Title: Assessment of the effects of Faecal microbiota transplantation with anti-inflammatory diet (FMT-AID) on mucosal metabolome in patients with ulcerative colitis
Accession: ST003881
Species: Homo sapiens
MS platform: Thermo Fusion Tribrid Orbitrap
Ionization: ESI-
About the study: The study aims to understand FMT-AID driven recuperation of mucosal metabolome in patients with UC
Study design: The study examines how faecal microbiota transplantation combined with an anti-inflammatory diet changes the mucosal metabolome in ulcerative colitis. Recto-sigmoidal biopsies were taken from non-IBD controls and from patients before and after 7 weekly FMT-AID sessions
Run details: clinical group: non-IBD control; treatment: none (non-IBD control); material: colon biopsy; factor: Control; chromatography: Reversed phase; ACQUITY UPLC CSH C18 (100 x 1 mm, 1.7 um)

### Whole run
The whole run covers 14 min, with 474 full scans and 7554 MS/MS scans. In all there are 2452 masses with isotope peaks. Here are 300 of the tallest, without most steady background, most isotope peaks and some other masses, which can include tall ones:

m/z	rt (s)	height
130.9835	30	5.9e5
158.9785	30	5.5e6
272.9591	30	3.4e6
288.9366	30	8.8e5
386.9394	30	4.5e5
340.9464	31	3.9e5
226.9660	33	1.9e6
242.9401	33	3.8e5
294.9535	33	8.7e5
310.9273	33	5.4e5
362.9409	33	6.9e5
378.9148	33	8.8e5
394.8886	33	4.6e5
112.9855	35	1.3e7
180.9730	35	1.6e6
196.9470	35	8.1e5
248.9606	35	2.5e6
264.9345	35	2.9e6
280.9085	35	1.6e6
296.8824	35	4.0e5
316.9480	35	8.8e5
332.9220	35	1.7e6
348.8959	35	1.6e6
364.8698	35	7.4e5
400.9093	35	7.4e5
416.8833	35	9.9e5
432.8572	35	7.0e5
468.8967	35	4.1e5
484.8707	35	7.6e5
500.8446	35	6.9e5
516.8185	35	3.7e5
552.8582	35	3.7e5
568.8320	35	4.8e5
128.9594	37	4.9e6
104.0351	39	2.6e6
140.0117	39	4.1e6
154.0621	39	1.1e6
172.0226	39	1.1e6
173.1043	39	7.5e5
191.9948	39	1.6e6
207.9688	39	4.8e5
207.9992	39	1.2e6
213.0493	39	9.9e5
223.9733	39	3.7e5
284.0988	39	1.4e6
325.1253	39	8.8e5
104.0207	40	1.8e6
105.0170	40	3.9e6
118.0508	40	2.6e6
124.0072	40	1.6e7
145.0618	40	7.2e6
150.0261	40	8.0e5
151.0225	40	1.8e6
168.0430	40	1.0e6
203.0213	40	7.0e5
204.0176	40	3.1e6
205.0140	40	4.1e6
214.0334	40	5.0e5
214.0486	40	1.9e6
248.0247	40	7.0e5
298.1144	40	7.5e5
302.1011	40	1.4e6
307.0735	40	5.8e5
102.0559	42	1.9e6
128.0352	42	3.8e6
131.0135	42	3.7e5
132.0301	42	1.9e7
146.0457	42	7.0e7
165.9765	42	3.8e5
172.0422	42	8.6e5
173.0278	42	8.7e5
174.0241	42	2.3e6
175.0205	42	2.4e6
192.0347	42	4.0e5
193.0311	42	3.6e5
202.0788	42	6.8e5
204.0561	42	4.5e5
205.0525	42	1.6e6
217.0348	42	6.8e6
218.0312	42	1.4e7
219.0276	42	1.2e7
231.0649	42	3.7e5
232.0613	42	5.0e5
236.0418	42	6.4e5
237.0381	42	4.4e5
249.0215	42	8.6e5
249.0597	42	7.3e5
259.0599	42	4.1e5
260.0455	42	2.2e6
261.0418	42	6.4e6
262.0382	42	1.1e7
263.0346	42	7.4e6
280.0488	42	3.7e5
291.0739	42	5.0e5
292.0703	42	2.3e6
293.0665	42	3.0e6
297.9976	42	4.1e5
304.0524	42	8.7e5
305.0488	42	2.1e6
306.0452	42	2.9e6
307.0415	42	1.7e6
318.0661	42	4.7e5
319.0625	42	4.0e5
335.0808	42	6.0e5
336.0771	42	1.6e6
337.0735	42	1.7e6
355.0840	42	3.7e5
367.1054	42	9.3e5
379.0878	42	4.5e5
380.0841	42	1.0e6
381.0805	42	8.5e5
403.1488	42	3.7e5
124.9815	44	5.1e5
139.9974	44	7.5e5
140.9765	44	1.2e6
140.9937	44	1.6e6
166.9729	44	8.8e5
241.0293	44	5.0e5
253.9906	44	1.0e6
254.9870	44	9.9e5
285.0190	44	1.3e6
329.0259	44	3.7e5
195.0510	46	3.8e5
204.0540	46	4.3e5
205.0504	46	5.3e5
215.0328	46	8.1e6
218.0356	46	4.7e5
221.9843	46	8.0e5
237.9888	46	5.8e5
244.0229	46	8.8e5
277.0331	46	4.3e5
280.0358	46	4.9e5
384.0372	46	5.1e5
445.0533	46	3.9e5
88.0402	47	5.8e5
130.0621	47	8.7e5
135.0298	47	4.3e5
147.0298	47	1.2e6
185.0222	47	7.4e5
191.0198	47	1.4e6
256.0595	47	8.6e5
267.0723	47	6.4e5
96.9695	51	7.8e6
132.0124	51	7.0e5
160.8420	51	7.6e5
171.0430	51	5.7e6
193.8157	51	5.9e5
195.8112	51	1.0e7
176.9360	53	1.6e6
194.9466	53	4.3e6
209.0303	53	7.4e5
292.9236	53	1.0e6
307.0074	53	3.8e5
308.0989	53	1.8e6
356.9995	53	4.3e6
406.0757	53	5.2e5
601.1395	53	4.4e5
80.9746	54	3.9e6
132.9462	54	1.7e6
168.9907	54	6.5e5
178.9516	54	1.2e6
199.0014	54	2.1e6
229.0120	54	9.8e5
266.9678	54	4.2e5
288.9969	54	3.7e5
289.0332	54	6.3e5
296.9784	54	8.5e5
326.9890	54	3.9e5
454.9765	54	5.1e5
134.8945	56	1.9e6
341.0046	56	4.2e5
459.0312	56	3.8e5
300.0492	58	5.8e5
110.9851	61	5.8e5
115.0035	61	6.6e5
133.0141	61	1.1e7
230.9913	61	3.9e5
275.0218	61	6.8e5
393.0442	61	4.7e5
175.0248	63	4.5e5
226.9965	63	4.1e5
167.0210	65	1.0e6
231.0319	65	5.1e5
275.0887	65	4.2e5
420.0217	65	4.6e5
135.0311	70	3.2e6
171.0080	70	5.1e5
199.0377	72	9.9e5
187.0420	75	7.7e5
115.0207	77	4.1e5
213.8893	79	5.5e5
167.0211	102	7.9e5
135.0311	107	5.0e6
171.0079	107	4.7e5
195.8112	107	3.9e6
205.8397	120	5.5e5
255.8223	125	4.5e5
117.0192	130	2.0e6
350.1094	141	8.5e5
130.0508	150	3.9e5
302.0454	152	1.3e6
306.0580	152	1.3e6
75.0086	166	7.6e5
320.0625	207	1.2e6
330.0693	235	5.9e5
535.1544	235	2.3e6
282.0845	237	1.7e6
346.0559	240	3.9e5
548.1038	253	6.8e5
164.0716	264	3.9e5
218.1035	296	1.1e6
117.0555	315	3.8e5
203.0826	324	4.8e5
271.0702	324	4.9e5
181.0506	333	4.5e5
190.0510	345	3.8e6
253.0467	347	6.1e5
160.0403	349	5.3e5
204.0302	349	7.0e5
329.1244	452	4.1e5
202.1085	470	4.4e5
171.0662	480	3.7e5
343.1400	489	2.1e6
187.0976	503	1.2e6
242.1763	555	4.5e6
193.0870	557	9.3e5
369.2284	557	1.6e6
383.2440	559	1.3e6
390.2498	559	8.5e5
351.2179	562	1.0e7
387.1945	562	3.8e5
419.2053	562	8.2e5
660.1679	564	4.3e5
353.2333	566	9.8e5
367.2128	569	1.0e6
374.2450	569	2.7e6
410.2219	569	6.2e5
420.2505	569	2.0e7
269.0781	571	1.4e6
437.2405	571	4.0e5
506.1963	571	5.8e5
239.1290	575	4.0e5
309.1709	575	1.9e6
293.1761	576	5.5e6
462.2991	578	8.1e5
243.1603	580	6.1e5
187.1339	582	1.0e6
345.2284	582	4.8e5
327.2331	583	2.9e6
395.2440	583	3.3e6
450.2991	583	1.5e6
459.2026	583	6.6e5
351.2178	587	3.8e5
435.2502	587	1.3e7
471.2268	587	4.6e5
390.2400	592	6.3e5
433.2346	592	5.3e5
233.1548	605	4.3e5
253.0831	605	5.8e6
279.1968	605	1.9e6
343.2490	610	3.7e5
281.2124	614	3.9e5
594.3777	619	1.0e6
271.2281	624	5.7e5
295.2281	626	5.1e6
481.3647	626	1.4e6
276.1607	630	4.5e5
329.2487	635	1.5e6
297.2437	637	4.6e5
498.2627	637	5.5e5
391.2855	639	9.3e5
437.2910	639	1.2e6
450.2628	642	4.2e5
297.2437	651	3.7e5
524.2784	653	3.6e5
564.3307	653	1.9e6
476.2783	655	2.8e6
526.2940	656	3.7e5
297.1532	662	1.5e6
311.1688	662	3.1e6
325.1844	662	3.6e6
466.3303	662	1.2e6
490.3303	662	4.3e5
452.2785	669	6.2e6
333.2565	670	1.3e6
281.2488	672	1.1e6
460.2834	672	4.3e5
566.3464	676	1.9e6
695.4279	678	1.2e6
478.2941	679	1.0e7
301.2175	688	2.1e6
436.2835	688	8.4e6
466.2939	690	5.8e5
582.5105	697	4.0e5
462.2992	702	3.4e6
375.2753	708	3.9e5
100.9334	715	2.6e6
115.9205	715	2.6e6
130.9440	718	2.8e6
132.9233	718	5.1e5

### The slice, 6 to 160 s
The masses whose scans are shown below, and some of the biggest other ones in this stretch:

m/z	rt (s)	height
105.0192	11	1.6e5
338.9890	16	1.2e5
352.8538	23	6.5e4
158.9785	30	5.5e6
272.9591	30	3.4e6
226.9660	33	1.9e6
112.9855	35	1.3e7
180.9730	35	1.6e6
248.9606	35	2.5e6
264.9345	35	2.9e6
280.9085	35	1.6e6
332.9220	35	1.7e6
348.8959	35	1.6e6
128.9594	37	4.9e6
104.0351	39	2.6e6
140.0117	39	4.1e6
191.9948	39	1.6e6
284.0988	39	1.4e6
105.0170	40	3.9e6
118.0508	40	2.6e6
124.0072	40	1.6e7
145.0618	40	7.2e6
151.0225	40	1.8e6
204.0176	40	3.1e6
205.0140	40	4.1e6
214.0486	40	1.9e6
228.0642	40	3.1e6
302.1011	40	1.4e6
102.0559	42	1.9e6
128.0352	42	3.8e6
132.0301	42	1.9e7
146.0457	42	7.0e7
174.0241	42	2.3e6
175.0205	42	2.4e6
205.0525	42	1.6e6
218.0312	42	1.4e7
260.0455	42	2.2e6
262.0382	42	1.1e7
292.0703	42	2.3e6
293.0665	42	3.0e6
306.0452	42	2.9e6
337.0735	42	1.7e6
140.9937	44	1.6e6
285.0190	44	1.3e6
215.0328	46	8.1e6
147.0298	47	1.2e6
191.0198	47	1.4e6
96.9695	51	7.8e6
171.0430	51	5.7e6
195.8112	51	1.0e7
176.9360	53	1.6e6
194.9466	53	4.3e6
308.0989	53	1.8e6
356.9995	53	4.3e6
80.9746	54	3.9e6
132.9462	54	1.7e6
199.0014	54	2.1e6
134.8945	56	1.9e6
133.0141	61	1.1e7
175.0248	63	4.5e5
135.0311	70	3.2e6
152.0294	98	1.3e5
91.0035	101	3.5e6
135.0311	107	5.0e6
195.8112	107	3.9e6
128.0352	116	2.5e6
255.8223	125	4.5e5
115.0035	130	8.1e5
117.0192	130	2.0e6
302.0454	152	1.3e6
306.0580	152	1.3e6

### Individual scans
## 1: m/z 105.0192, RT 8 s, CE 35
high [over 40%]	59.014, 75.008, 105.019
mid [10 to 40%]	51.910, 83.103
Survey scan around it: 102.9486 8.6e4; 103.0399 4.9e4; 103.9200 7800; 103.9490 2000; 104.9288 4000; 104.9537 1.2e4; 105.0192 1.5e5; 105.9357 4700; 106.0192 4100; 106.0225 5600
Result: Ion formula C3H5O4-; adduct and structure open.

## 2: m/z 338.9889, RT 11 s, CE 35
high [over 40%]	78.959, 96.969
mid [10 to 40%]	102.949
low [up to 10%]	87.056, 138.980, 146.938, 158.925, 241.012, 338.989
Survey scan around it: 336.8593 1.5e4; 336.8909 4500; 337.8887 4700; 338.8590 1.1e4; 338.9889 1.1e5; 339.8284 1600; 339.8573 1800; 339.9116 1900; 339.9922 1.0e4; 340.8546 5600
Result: Fragment formulas: 241.012 C6H10O8P-, 138.980 C2H4O5P-, 96.969 H2O4P-, 78.959 O3P-. Ion C6H13O12P2-, likely [M-H]- of C6H14O12P2; structure open. Class: Organooxygen compounds.

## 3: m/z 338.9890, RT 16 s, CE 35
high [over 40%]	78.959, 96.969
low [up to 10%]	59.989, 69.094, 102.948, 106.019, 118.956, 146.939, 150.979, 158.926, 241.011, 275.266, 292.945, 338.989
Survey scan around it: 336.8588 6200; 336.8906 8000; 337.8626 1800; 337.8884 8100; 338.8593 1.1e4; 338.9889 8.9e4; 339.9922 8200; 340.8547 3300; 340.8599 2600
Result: Ion C6H13O12P2-, likely [M-H]- of C6H14O12P2; structure open.

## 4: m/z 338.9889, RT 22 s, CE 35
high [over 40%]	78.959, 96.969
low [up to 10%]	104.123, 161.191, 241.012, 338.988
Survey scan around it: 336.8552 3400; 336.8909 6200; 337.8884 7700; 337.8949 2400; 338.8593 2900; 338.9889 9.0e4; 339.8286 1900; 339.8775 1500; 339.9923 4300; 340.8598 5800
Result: Fragment formulas: 96.969 H2O4P-, 78.959 O3P-. Ion C6H13O12P2-, likely [M-H]- of C6H14O12P2; structure open.

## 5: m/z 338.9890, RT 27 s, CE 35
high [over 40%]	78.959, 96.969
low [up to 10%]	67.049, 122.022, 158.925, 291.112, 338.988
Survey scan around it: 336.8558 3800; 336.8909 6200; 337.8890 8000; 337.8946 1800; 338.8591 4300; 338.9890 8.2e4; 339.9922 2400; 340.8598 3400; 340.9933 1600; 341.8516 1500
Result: Ion C6H13O12P2-, likely [M-H]- of C6H14O12P2; structure open.

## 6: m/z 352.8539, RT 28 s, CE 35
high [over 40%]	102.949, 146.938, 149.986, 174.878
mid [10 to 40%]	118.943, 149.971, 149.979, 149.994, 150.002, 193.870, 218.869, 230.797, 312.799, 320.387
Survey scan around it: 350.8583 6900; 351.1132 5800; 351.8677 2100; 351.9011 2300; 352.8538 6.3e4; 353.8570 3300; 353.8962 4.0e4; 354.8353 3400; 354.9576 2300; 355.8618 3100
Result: Likely inorganic or metal-containing ion.

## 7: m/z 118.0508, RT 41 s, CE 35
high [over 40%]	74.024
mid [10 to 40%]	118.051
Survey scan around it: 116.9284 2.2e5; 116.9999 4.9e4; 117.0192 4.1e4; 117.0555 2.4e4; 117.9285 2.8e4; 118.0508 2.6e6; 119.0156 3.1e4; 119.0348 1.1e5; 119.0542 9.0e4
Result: C4H9NO3, seen as [M-H]-; assigned to threonine, CC(O)C(N)C(=O)O.
Possible structures for C4H9NO3 [M-H]- (probability):
  threonine, CC(O)C(N)C(=O)O (0.91)
  none of these (0.09)

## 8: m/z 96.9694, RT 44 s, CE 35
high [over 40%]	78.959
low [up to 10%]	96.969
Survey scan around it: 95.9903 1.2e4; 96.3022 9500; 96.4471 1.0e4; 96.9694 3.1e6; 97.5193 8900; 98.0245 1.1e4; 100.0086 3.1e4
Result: Ion formula H2O4P-; adduct and structure open. Possibly formed in the source.

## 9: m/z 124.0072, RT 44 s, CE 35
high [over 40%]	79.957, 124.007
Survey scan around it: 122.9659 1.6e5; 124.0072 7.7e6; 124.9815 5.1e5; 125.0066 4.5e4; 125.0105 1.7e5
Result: C2H7NO3S, seen as [M-H]-; assigned to Taurine, NCCS(=O)(=O)O.
Possible structures for C2H7NO3S [M-H]- (probability):
  Taurine, NCCS(=O)(=O)O (0.93)
  none of these (0.07)

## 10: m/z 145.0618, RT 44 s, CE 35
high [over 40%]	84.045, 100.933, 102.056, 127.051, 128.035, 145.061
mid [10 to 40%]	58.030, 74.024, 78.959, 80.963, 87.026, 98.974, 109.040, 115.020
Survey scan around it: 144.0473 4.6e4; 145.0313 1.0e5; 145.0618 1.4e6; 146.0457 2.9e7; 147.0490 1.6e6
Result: Ion formula C5H9N2O3-; adduct and structure open. Class: Carboxylic acids and derivatives.

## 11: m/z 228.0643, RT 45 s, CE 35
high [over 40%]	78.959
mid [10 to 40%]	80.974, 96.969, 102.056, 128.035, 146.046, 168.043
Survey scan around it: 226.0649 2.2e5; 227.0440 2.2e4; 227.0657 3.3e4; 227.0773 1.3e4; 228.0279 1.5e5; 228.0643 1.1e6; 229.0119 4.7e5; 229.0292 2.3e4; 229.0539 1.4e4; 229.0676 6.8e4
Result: Ion formula C6H15NO6P-; adduct and structure open.

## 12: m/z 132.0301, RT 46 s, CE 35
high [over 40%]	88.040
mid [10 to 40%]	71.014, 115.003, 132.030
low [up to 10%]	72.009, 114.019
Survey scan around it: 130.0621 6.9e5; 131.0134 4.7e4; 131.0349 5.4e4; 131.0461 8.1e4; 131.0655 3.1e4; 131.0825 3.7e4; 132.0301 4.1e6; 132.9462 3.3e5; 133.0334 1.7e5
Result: Ion formula C4H6NO4-; adduct and structure open.

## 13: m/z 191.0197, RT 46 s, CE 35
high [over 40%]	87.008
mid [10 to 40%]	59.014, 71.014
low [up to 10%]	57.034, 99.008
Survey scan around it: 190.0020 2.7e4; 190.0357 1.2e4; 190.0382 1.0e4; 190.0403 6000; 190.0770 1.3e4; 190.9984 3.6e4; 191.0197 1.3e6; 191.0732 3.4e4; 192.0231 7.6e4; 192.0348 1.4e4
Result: Ion C6H7O7-, likely [M-H]- of C6H8O7; structure open.
Possible structures for C6H8O7 [M-H]- (probability):
  O=C(O)C(=O)C(=O)C(O)C(O)CO (0.38)
  none of these (0.62)

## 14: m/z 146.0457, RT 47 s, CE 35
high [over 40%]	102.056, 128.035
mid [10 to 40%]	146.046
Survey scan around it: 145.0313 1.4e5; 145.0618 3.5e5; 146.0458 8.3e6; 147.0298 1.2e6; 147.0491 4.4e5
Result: C5H9NO4, seen as [M-H]-; assigned to glutamic acid, NC(CCC(=O)O)C(=O)O. Class: Carboxylic acids and derivatives.
Possible structures for C5H9NO4 [M-H]- (probability):
  glutamic acid, NC(CCC(=O)O)C(=O)O (0.96)
  none of these (0.04)

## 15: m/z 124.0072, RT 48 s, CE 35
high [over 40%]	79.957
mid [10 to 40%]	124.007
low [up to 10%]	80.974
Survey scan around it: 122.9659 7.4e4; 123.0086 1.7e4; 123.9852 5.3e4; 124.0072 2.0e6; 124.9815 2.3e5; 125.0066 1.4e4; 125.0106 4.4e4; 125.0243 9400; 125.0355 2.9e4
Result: C2H7NO3S, seen as [M-H]-; assigned to Taurine, NCCS(=O)(=O)O.
Possible structures for C2H7NO3S [M-H]- (probability):
  Taurine, NCCS(=O)(=O)O (0.96)
  none of these (0.04)

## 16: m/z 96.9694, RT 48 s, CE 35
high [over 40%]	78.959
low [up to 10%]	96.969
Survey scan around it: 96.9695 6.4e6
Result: Ion formula H2O4P-; adduct and structure open. Possibly formed in the source.

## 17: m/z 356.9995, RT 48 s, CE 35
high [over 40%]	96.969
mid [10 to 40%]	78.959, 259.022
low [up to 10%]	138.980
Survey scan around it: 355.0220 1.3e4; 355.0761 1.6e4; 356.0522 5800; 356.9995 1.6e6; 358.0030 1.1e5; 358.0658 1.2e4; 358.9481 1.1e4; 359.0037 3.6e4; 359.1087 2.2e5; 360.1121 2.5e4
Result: Peaks explained: 259.022 C6H12O9P-, 138.980 C2H4O5P-, 96.969 H2O4P-, 78.959 O3P-. Ion formula C6H15O13P2-; adduct and structure open.

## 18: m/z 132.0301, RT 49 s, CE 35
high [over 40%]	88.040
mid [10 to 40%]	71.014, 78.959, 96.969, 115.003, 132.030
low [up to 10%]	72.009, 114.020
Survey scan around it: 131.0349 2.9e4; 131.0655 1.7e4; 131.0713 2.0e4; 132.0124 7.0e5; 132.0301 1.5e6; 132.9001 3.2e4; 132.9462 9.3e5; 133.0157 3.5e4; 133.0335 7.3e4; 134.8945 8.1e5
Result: Ion formula C4H6NO4-; adduct and structure open. Class: Carboxylic acids and derivatives.

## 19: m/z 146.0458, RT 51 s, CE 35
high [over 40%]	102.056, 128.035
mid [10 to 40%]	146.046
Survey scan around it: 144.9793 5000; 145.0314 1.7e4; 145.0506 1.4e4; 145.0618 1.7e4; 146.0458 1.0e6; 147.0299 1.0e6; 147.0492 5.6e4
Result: Assigned product ions: 128.035 C5H6NO3-, 102.056 C4H8NO2-. Ion formula C5H8NO4-; adduct and structure open.

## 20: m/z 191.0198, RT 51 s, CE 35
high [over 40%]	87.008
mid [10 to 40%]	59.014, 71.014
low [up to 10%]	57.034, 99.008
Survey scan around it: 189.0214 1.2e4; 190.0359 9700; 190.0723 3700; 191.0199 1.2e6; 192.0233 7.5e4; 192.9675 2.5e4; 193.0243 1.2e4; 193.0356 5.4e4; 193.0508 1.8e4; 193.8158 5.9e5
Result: Fragments: 87.008 C3H3O3-, 71.014 C3H3O2-, 59.014 C2H3O2-, 57.034 C3H5O-. Ion C6H7O7-, likely [M-H]- of C6H8O7; structure open.
Possible structures for C6H8O7 [M-H]- (probability):
  O=C(O)C(=O)C(=O)C(O)C(O)CO (0.38)
  none of these (0.62)

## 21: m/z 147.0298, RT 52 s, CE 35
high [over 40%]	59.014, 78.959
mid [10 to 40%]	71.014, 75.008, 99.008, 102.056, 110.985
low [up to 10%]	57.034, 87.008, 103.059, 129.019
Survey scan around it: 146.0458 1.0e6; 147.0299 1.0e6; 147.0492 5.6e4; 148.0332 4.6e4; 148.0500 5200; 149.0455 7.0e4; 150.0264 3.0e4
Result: Assigned ions: 75.008 C2H3O3-, 71.014 C3H3O2-, 59.014 C2H3O2-. Ion formula C5H7O5-; adduct and structure open.

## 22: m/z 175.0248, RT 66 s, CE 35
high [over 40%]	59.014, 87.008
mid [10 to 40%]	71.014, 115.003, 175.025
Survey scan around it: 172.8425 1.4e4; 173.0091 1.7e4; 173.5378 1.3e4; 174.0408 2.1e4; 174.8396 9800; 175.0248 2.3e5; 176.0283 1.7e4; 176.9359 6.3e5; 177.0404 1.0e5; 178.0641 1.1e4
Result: Mass differences fit C2H4O2 to 115.003. Ion formula probably C6H7O6-. Another ion of the same compound would help confirm this.

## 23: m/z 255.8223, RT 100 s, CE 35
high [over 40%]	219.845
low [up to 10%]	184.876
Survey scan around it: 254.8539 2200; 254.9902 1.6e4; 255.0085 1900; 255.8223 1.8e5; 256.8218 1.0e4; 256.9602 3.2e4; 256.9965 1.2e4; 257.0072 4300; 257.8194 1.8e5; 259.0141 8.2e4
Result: Likely inorganic or metal-containing ion.

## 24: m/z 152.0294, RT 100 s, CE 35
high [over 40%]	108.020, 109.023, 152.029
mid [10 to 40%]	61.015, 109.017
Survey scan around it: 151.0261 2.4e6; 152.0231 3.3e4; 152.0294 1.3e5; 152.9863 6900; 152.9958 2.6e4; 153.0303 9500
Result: Mass differences fit HNCO to 109.023. Ion C5H3N4O2-, likely [M-H]- of C5H4N4O2; structure open. What was isolated is the M+1 isotope of that ion.

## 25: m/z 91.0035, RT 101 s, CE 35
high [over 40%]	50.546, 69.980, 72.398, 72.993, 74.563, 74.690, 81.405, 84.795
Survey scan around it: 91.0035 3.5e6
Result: Mass differences fit H2O to 72.993. Ion formula C2H3O4-; adduct and structure open. This scan alone may not settle the call. Some main peaks are unassigned, so the spectrum may be mixed.

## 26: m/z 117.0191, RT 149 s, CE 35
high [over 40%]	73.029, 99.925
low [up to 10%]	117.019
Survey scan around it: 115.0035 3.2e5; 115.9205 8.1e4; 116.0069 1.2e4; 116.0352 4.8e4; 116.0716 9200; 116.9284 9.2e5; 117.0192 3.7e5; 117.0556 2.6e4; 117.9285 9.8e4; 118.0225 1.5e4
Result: Mass differences fit CO2 to 73.029. Likely Succinic acid, O=C(O)CCC(=O)O (C4H6O4, [M-H]-). The spectrum may be mixed.

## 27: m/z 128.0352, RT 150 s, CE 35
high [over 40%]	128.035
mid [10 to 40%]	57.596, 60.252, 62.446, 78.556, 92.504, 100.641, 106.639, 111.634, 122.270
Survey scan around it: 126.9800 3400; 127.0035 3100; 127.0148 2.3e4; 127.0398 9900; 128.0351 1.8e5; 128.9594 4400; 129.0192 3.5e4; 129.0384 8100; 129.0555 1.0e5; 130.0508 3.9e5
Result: Ion formula C5H6NO3-; adduct and structure open. This scan alone may not settle the call. Some main peaks are unassigned, so the spectrum may be mixed.

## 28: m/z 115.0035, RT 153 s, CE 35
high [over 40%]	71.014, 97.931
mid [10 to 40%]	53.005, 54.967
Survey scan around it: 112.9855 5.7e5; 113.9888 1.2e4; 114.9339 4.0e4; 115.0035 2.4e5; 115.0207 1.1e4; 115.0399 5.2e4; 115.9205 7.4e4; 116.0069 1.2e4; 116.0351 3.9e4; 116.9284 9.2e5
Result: Mass differences fit CO2 to 71.014. Ion formula C4H3O4-; adduct and structure open. This scan alone may not settle the call.

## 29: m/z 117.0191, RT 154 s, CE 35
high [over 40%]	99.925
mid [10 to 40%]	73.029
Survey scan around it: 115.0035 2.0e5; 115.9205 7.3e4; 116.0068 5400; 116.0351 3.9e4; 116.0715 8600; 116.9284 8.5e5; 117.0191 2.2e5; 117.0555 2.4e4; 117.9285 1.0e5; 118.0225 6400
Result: Ion formula probably C4H5O4-. This scan alone may not settle the call. The spectrum may be mixed.

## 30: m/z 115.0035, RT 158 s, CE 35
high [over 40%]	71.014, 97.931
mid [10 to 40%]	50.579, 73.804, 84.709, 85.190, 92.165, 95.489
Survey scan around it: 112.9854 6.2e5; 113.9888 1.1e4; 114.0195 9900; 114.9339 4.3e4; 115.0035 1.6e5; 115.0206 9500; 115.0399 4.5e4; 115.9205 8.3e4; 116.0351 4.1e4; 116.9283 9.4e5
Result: Mass differences fit CO2 to 71.014. Likely Fumaric acid, O=C(O)C=CC(=O)O (C4H4O4, [M-H]-). Some main peaks are unassigned, so the spectrum may be mixed.

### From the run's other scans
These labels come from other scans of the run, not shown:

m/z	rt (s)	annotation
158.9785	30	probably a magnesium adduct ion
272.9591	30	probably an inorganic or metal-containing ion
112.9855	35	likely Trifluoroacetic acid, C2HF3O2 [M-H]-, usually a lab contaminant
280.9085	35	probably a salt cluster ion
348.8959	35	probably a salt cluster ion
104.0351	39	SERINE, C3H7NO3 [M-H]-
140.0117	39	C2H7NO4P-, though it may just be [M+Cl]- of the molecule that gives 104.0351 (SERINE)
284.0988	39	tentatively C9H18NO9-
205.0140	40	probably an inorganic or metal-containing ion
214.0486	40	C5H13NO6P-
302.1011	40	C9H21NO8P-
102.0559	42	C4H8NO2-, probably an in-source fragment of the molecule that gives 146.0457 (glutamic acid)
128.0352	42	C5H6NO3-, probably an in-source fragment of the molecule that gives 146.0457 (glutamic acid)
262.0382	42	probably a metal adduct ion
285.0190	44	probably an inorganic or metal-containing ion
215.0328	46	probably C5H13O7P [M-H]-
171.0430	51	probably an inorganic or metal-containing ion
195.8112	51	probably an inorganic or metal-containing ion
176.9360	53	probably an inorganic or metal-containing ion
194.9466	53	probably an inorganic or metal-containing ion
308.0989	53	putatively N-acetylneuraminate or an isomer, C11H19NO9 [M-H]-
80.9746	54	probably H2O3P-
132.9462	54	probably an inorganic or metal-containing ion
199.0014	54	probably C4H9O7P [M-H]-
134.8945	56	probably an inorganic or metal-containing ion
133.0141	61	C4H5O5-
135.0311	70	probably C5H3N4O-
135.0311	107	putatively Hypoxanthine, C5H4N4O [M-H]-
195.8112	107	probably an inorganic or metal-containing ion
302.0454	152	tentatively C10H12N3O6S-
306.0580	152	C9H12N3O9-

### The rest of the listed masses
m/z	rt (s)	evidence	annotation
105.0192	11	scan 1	C3H5O4-
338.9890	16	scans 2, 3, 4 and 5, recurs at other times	probably C6H14O12P2 [M-H]- (perhaps background, or a peak's tail)
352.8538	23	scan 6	probably an inorganic or metal-containing ion
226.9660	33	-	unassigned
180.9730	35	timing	probably [M-H+HCOONa]- of the molecule that gives 112.9855 (likely Trifluoroacetic acid), usually a lab contaminant
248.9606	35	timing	probably [2M+Na-2H]- of the molecule that gives 112.9855 (likely Trifluoroacetic acid), usually a lab contaminant
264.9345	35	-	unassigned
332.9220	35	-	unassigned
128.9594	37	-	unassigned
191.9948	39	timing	probably [M-H+HCOONa]- of the molecule that gives 124.0072 (Taurine)
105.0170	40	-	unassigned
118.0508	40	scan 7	threonine, C4H9NO3 [M-H]-
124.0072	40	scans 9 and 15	Taurine, C2H7NO3S [M-H]-
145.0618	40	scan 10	C5H9N2O3-
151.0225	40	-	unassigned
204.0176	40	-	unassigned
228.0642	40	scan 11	C6H15NO6P-
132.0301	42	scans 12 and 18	C4H6NO4-
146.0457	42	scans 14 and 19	glutamic acid, C5H9NO4 [M-H]-
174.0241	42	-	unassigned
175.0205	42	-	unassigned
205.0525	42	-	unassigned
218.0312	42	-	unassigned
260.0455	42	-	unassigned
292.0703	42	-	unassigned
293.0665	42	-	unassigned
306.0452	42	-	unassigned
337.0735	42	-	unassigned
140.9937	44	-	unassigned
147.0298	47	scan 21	C5H7O5-
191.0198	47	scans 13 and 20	probably C6H8O7 [M-H]-
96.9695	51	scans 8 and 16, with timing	H2O4P-, probably an in-source fragment of the molecule that gives 356.9995 (C6H15O13P2-)
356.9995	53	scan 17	C6H15O13P2-
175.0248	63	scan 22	tentatively C6H7O6-
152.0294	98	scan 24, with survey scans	probably an isotope peak of 151.0261
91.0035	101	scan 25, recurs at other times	probably C2H3O4- (the spectrum may be mixed) (perhaps background, or a peak's tail)
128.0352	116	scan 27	probably C5H6NO3- (the spectrum may be mixed)
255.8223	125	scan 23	probably an inorganic or metal-containing ion
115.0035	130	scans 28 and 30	likely Fumaric acid, C4H4O4 [M-H]- (the spectrum may be mixed)
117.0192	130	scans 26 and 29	likely Succinic acid, C4H6O4 [M-H]- (the spectrum may be mixed)

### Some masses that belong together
- At 35 s, 3 masses probably come from one molecule, likely Trifluoroacetic acid (C2HF3O2), usually a lab contaminant: 112.9855 [M-H]-, 180.9730 [M-H+HCOONa]- and 248.9606 [2M+Na-2H]-.
- At 40 s, 2 masses probably come from one molecule, Taurine (C2H7NO3S): 124.0072 [M-H]- and 191.9948 [M-H+HCOONa]-.
- At 42 s, 3 masses probably come from one molecule, glutamic acid (C5H9NO4): 146.0457 [M-H]-, 102.0559 fragment and 128.0352 fragment.